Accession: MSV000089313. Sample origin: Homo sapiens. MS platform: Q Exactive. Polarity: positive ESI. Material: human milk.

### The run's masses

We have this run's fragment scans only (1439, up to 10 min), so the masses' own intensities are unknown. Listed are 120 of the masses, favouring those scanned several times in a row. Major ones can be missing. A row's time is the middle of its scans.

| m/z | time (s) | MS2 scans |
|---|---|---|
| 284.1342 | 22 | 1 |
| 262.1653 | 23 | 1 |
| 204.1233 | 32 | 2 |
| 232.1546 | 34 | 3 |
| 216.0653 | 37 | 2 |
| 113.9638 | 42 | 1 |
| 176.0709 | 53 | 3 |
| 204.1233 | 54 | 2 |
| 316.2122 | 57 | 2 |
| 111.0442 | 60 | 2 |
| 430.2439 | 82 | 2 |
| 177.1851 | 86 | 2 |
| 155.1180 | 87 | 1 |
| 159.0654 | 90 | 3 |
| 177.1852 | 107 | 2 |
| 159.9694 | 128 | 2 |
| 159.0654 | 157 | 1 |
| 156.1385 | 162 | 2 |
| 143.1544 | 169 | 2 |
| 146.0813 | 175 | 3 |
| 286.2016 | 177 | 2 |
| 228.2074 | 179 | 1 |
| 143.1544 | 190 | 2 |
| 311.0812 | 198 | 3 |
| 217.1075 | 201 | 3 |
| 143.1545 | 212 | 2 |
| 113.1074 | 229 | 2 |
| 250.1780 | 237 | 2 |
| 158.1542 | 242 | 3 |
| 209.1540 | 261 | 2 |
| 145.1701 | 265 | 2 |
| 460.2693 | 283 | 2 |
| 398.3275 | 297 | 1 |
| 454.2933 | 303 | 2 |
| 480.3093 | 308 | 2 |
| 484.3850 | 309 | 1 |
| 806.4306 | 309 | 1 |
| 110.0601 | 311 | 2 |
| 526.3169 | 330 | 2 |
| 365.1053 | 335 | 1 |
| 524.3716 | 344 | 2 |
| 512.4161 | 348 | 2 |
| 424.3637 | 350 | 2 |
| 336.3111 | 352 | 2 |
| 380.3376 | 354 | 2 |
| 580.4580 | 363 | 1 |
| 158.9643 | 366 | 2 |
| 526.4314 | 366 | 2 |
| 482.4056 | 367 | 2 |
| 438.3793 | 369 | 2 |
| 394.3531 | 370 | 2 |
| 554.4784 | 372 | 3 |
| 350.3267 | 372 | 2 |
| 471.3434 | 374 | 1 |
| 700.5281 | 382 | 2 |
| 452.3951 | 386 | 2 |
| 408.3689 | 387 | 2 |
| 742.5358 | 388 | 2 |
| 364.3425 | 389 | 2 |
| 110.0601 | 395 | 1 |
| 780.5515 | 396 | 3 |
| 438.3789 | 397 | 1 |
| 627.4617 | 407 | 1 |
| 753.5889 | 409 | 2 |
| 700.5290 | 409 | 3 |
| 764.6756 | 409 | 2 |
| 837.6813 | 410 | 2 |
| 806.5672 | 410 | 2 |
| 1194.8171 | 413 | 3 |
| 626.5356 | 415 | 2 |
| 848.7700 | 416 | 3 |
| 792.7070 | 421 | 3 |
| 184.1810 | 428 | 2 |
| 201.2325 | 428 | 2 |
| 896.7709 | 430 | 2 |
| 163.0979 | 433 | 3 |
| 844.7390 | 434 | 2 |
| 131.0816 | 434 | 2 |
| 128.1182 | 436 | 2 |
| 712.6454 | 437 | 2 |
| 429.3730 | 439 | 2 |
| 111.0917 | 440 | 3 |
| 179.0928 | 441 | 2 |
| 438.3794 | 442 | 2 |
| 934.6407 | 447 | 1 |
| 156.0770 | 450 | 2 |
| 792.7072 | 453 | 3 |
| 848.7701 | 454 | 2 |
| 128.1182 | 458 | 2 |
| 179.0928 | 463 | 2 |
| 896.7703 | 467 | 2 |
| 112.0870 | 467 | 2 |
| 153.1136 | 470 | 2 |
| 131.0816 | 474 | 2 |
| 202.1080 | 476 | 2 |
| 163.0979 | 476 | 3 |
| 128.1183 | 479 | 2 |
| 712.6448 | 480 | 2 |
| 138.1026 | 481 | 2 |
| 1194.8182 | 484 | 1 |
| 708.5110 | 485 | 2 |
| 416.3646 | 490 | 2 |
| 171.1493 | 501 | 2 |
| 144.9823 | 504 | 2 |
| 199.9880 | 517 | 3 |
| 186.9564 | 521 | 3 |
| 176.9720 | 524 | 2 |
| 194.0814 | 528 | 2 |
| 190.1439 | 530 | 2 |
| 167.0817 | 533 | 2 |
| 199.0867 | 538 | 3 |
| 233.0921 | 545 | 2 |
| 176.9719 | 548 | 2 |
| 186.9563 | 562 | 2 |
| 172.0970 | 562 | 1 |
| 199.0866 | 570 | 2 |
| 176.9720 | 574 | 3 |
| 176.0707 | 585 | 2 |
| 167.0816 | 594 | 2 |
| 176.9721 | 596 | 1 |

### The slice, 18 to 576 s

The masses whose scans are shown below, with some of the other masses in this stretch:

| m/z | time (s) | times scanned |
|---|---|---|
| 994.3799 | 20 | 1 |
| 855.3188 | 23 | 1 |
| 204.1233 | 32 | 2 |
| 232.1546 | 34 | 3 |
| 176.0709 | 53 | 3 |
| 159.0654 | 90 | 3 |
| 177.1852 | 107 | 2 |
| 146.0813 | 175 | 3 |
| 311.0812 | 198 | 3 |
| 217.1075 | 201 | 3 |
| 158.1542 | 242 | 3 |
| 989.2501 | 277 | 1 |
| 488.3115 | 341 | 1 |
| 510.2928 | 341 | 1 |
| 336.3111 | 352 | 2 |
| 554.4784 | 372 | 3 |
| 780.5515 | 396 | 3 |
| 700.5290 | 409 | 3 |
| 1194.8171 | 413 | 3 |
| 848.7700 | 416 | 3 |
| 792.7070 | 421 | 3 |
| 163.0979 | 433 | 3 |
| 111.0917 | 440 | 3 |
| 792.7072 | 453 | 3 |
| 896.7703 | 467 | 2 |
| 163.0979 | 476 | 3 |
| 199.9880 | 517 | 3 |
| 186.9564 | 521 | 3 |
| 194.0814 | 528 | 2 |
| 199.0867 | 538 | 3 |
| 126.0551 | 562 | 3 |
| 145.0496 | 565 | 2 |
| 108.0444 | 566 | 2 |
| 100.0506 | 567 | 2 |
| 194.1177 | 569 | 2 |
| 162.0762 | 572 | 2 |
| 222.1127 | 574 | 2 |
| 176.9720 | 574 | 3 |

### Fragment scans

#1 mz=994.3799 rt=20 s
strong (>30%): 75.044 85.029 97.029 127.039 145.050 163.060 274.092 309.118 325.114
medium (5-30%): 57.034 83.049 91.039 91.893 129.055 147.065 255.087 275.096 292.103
Small ions: 163.060 C6H11O5+, 147.065 C6H11O4+, 145.050 C6H9O4+, 129.055 C6H9O3+, 127.039 C6H7O3+, 97.029 C5H5O2+, 91.039 C3H7O3+, 85.029 C4H5O2+, 83.049 C5H7O+, 75.044 C3H7O2+. Often a marker: 163.060 (hexose oxonium); isomers are possible.

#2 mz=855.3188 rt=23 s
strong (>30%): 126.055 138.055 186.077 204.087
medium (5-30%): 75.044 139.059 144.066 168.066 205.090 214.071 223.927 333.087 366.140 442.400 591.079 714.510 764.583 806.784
Tentatively CC(=O)NC1C(OC2C(O)C(CO)OC(OC3C(CO)OC(OC4OC(C)C(O)C(O)C4O)C(O)C3O)C2O)OC(CO)C(O)C1OC1OC(CO)C(O)C(O)C1O or a related isomer (C32H55NO25, [M+H]+). Estimated probability 0.52. Likely class: Organooxygen compounds. The selected precursor is its M+1 isotope peak.

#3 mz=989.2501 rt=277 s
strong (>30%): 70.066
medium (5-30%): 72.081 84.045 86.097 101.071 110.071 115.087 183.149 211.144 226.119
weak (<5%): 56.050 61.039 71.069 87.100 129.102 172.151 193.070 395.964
Small ions: 115.087 C5H11N2O+, 110.071 C5H8N3+, 101.071 C4H9N2O+, 86.097 C5H12N+, 84.045 C4H6NO+, 72.081 C4H10N+, 70.066 C4H8N+. Often a marker: 86.097 (leucine or isoleucine immonium), 84.045 (glutamate or glutamine fragment), 70.066 (proline immonium); isomers are possible.

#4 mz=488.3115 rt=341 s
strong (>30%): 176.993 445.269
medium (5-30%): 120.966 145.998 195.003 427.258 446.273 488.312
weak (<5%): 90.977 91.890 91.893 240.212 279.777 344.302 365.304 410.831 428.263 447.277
Likely the lipid LPE O-18:1 (C23H48NO6P, [M+Na]+). Estimated probability 0.71.
Peaks: m/z 488.312 C23H48NNaO6P+ precursor | m/z 445.269 C21H43NaO6P+ loss of C2H5N | m/z 427.258 C21H41NaO5P+ loss of C2H7NO | m/z 195.003 C3H9NaO6P+ | m/z 176.993 C3H7NaO5P+ | m/z 145.998 C2H6NNaO3P+

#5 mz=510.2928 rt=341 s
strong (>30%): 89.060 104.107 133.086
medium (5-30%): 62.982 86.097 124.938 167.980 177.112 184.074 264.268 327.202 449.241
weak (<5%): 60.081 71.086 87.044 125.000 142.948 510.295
Appears at about the same time as scan 4, and together they fit one molecule, C23H48NO6P, as [M+Na]+ there and [M+2Na-H]+ here. Going by this scan only: Small ions: 133.086 C6H13O3+, 104.107 C5H14NO+, 89.060 C4H9O2+, 86.097 C5H12N+. Often a marker: 133.086 (polyethylene glycol unit), 104.107 (choline), 89.060 (polyethylene glycol unit); isomers are possible.

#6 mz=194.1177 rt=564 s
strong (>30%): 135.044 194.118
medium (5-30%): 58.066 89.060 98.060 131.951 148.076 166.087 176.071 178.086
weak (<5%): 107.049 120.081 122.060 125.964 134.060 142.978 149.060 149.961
The ion is C11H16NO2+. Estimated probability 0.99.
Chance of each structure: (3-carboxyphenyl)methyl-trimethylazanium, C[N+](C)(C)Cc1cccc(C(=O)O)c1 as [M]+ 16% | (4-carboxyphenyl)methyl-trimethylazanium, C[N+](C)(C)Cc1ccc(C(=O)O)cc1 as [M]+ 15% | 1,3-Benzodioxolylbutanamine, CCC(N)Cc1ccc2c(c1)OCO2 as [M+H]+ 8% | C[N+](C)(C)Cc1ccc2c(c1)OCO2 as [M]+ (in silico) 3% | something else 58%
Peaks: m/z 194.118 C11H16NO2+ precursor | m/z 178.086 C10H12NO2+ loss of CH4 | m/z 166.087 C9H12NO2+ loss of C2H4 | m/z 149.060 C9H9O2+ loss of C2H7N | m/z 148.076 C9H10NO+ loss of C2H6O | m/z 135.044 C8H7O2+ loss of C3H9N | m/z 134.060 C8H8NO+ loss of C3H8O | m/z 122.060 C7H8NO+ loss of C4H8O | m/z 120.081 C8H10N+ loss of C3H6O2 | m/z 107.049 C7H7O+ loss of C4H9NO | m/z 98.060 C5H8NO+ loss of C6H8O | m/z 58.066 C3H8N+

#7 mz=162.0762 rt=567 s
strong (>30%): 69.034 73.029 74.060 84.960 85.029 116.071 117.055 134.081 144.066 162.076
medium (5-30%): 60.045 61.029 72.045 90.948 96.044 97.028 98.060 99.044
The ion is C6H12NO4+. Estimated probability 1.00.
Peaks: m/z 162.076 C6H12NO4+ precursor | m/z 144.066 C6H10NO3+ loss of H2O | m/z 134.081 C5H12NO3+ loss of CO | m/z 117.055 C5H9O3+ loss of CH3NO | m/z 116.071 C5H10NO2+ loss of CH2O2 | m/z 99.044 C5H7O2+ loss of CH5NO2 | m/z 98.060 C5H8NO+ loss of CH2O2 + H2O | m/z 97.028 C5H5O2+ | m/z 96.044 C5H6NO+ | m/z 85.029 C4H5O2+ loss of C2H7NO2 | m/z 74.060 C3H8NO+ loss of C3H4O3 | m/z 73.029 C3H5O2+ loss of C3H7NO2 | m/z 72.045 C3H6NO+ loss of C3H6O3 | m/z 69.034 C4H5O+ loss of C2H7NO3 | m/z 61.029 C2H5O2+ | m/z 60.045 C2H6NO+

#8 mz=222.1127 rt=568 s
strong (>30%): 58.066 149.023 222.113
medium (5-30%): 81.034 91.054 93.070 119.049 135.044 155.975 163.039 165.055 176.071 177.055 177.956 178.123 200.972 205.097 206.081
Likely formula C12H15NO3 ([M+H]+, ion C12H16NO3+). Estimated probability 0.81.
Peaks: m/z 222.113 C12H16NO3+ precursor | m/z 206.081 C11H12NO3+ loss of CH4 | m/z 178.123 C11H16NO+ loss of CO2 | m/z 177.055 C10H9O3+ loss of C2H7N | m/z 176.071 C10H10NO2+ loss of C2H6O | m/z 165.055 C9H9O3+ loss of C3H7N | m/z 163.039 C9H7O3+ loss of C3H9N | m/z 149.023 C8H5O3+ loss of C4H11N | m/z 135.044 C8H7O2+ loss of C4H9NO | m/z 119.049 C8H7O+ | m/z 93.070 C7H9+ | m/z 91.054 C7H7+ | m/z 81.034 C5H5O+ | m/z 58.066 C3H8N+

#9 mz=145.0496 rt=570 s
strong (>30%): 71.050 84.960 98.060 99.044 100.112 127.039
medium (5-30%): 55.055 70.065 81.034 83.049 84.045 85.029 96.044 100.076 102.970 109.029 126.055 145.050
The ion is C6H9O4+. Estimated probability 1.00.
Peaks: m/z 145.050 C6H9O4+ precursor | m/z 127.039 C6H7O3+ loss of H2O | m/z 109.029 C6H5O2+ loss of 2 H2O | m/z 99.044 C5H7O2+ loss of CH2O2 | m/z 85.029 C4H5O2+ loss of C2H4O2 | m/z 83.049 C5H7O+ loss of CH2O3 | m/z 81.034 C5H5O+ loss of CH2O2 + H2O | m/z 71.050 C4H7O+ loss of C2H2O3 | m/z 55.055 C4H7+ loss of C2H2O4

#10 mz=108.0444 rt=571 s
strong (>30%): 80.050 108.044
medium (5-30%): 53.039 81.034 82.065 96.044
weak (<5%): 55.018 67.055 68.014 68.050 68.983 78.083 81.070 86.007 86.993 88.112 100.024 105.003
The ion is C6H6NO+. Estimated probability 0.99.
Chance of each structure: 3-amino-4-hydroxycyclohexa-2,5-dien-1-one, NC1=CC(=O)C=CC1O as [M+H-H2O]+ 12% | Pyridine-3-carbaldehyde, O=Cc1cccnc1 as [M+H]+ 5% | something else 83%
Peaks: m/z 108.044 C6H6NO+ precursor | m/z 81.034 C5H5O+ loss of HCN | m/z 80.050 C5H6N+ loss of CO | m/z 68.014 C3H2NO+ loss of C3H4 | m/z 55.018 C3H3O+ loss of C3H3N | m/z 53.039 C4H5+ loss of C2HNO

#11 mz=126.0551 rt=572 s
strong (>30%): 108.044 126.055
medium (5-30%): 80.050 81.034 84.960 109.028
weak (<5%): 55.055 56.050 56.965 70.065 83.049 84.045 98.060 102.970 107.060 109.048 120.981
Likely formula C6H7NO2 ([M+H]+, ion C6H8NO2+). Estimated probability 0.96. Likely class: Phenols.
Chance of each structure for C6H7NO2 [M+H]+: 4-aminobenzene-1,3-diol, Nc1ccc(O)cc1O 7% | 4-Aminocatechol, Nc1ccc(O)c(O)c1 7% | 3-aminobenzene-1,2-diol, Nc1cccc(O)c1O 7% | 2-aminobenzene-1,3-diol, Nc1c(O)cccc1O 5% | aminohydroquinone, Nc1cc(O)ccc1O 4% | something else 70%
Peaks: m/z 126.055 C6H8NO2+ precursor | m/z 109.028 C6H5O2+ loss of NH3 | m/z 108.044 C6H6NO+ loss of H2O | m/z 81.034 C5H5O+ loss of CH3NO | m/z 80.050 C5H6N+ loss of CH2O2

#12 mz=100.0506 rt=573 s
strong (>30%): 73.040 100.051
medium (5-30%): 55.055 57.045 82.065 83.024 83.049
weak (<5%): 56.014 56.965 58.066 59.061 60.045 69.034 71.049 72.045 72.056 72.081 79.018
Likely formula C3H5N3O ([M+H]+, ion C3H6N3O+). Estimated probability 0.98.
Chance of each structure for C3H5N3O [M+H]+: cyanomethylurea, N#CCNC(N)=O 13% | 5-amino-1H-imidazol-4-ol, Nc1[nH]cnc1O 7% | N=C1OC(=N)C1N (in silico) 6% | 4-amino-1,3-dihydroimidazol-2-one, Nc1c[nH]c(=O)[nH]1 5% | 2,5-dihydro-1H-1,3,5-triazin-6-one, O=C1NC=NCN1 5% | something else 64%
Peaks: m/z 100.051 C3H6N3O+ precursor | m/z 83.024 C3H3N2O+ loss of NH3 | m/z 73.040 C2H5N2O+ loss of HCN | m/z 57.045 C2H5N2+ loss of HNCO

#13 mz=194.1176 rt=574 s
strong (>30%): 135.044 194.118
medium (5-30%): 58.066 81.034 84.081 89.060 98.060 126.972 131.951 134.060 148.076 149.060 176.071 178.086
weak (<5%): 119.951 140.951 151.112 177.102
The ion is C11H16NO2+. Estimated probability 0.99.
Chance of each structure: (3-carboxyphenyl)methyl-trimethylazanium, C[N+](C)(C)Cc1cccc(C(=O)O)c1 as [M]+ 16% | (4-carboxyphenyl)methyl-trimethylazanium, C[N+](C)(C)Cc1ccc(C(=O)O)cc1 as [M]+ 15% | 1,3-Benzodioxolylbutanamine, CCC(N)Cc1ccc2c(c1)OCO2 as [M+H]+ 8% | C[N+](C)(C)Cc1ccc2c(c1)OCO2 as [M]+ (in silico) 3% | something else 58%
Peaks: m/z 194.118 C11H16NO2+ precursor | m/z 178.086 C10H12NO2+ loss of CH4 | m/z 151.112 C10H15O+ loss of HNCO | m/z 149.060 C9H9O2+ loss of C2H7N | m/z 148.076 C9H10NO+ loss of C2H6O | m/z 135.044 C8H7O2+ loss of C3H9N | m/z 134.060 C8H8NO+ loss of C3H8O | m/z 98.060 C5H8NO+ loss of C6H8O | m/z 84.081 C5H10N+ | m/z 81.034 C5H5O+ | m/z 58.066 C3H8N+

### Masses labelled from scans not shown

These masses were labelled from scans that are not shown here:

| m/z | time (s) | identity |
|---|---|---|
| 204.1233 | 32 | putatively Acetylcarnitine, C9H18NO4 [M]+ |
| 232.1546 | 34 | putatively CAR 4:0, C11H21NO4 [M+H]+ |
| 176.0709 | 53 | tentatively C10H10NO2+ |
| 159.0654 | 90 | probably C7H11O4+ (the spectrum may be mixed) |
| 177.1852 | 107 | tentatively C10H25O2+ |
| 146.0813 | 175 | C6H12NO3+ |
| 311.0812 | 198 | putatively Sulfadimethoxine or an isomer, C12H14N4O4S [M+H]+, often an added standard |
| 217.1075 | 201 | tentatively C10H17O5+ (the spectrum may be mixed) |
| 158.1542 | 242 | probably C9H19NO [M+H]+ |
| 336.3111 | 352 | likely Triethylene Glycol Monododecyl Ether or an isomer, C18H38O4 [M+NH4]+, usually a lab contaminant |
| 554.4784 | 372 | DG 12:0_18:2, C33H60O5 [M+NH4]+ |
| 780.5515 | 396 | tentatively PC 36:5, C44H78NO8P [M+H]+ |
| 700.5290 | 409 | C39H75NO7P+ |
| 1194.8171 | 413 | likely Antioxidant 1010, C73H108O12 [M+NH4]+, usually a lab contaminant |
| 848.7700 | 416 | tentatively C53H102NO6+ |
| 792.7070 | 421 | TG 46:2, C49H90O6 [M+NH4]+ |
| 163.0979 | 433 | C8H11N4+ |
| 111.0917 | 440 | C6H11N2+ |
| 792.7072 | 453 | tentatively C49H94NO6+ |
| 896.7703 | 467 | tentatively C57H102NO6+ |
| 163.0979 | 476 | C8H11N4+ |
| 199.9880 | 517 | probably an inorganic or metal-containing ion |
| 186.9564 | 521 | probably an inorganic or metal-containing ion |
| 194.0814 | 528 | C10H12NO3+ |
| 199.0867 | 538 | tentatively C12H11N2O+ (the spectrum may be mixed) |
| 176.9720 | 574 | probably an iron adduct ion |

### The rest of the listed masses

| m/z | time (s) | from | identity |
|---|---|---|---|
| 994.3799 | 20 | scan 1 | unassigned |
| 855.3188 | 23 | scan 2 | perhaps an isotope peak of C32H56NO25+ |
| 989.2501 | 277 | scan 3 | unassigned |
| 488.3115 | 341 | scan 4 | likely LPE O-18:1, C23H48NO6P [M+Na]+ |
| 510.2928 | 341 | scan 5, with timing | probably [M+2Na-H]+ of the molecule that gives 488.3115 (likely LPE O-18:1) |
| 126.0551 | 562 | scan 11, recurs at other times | probably C6H7NO2 [M+H]+ (perhaps background, or a peak's tail) |
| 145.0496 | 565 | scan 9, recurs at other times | C6H9O4+ (perhaps background, or a peak's tail) |
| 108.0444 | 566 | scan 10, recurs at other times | C6H6NO+ (perhaps background, or a peak's tail) |
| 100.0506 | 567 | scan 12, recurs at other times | probably C3H5N3O [M+H]+ (perhaps background, or a peak's tail) |
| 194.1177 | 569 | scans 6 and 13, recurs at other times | C11H16NO2+ (perhaps background, or a peak's tail) |
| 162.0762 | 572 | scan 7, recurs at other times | C6H12NO4+ (perhaps background, or a peak's tail) |
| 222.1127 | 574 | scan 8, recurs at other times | probably C12H15NO3 [M+H]+ (perhaps background, or a peak's tail) |

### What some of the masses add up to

- At 341 s, 2 masses probably come from one molecule, likely LPE O-18:1 (C23H48NO6P): 488.3115 [M+Na]+ and 510.2928 [M+2Na-H]+.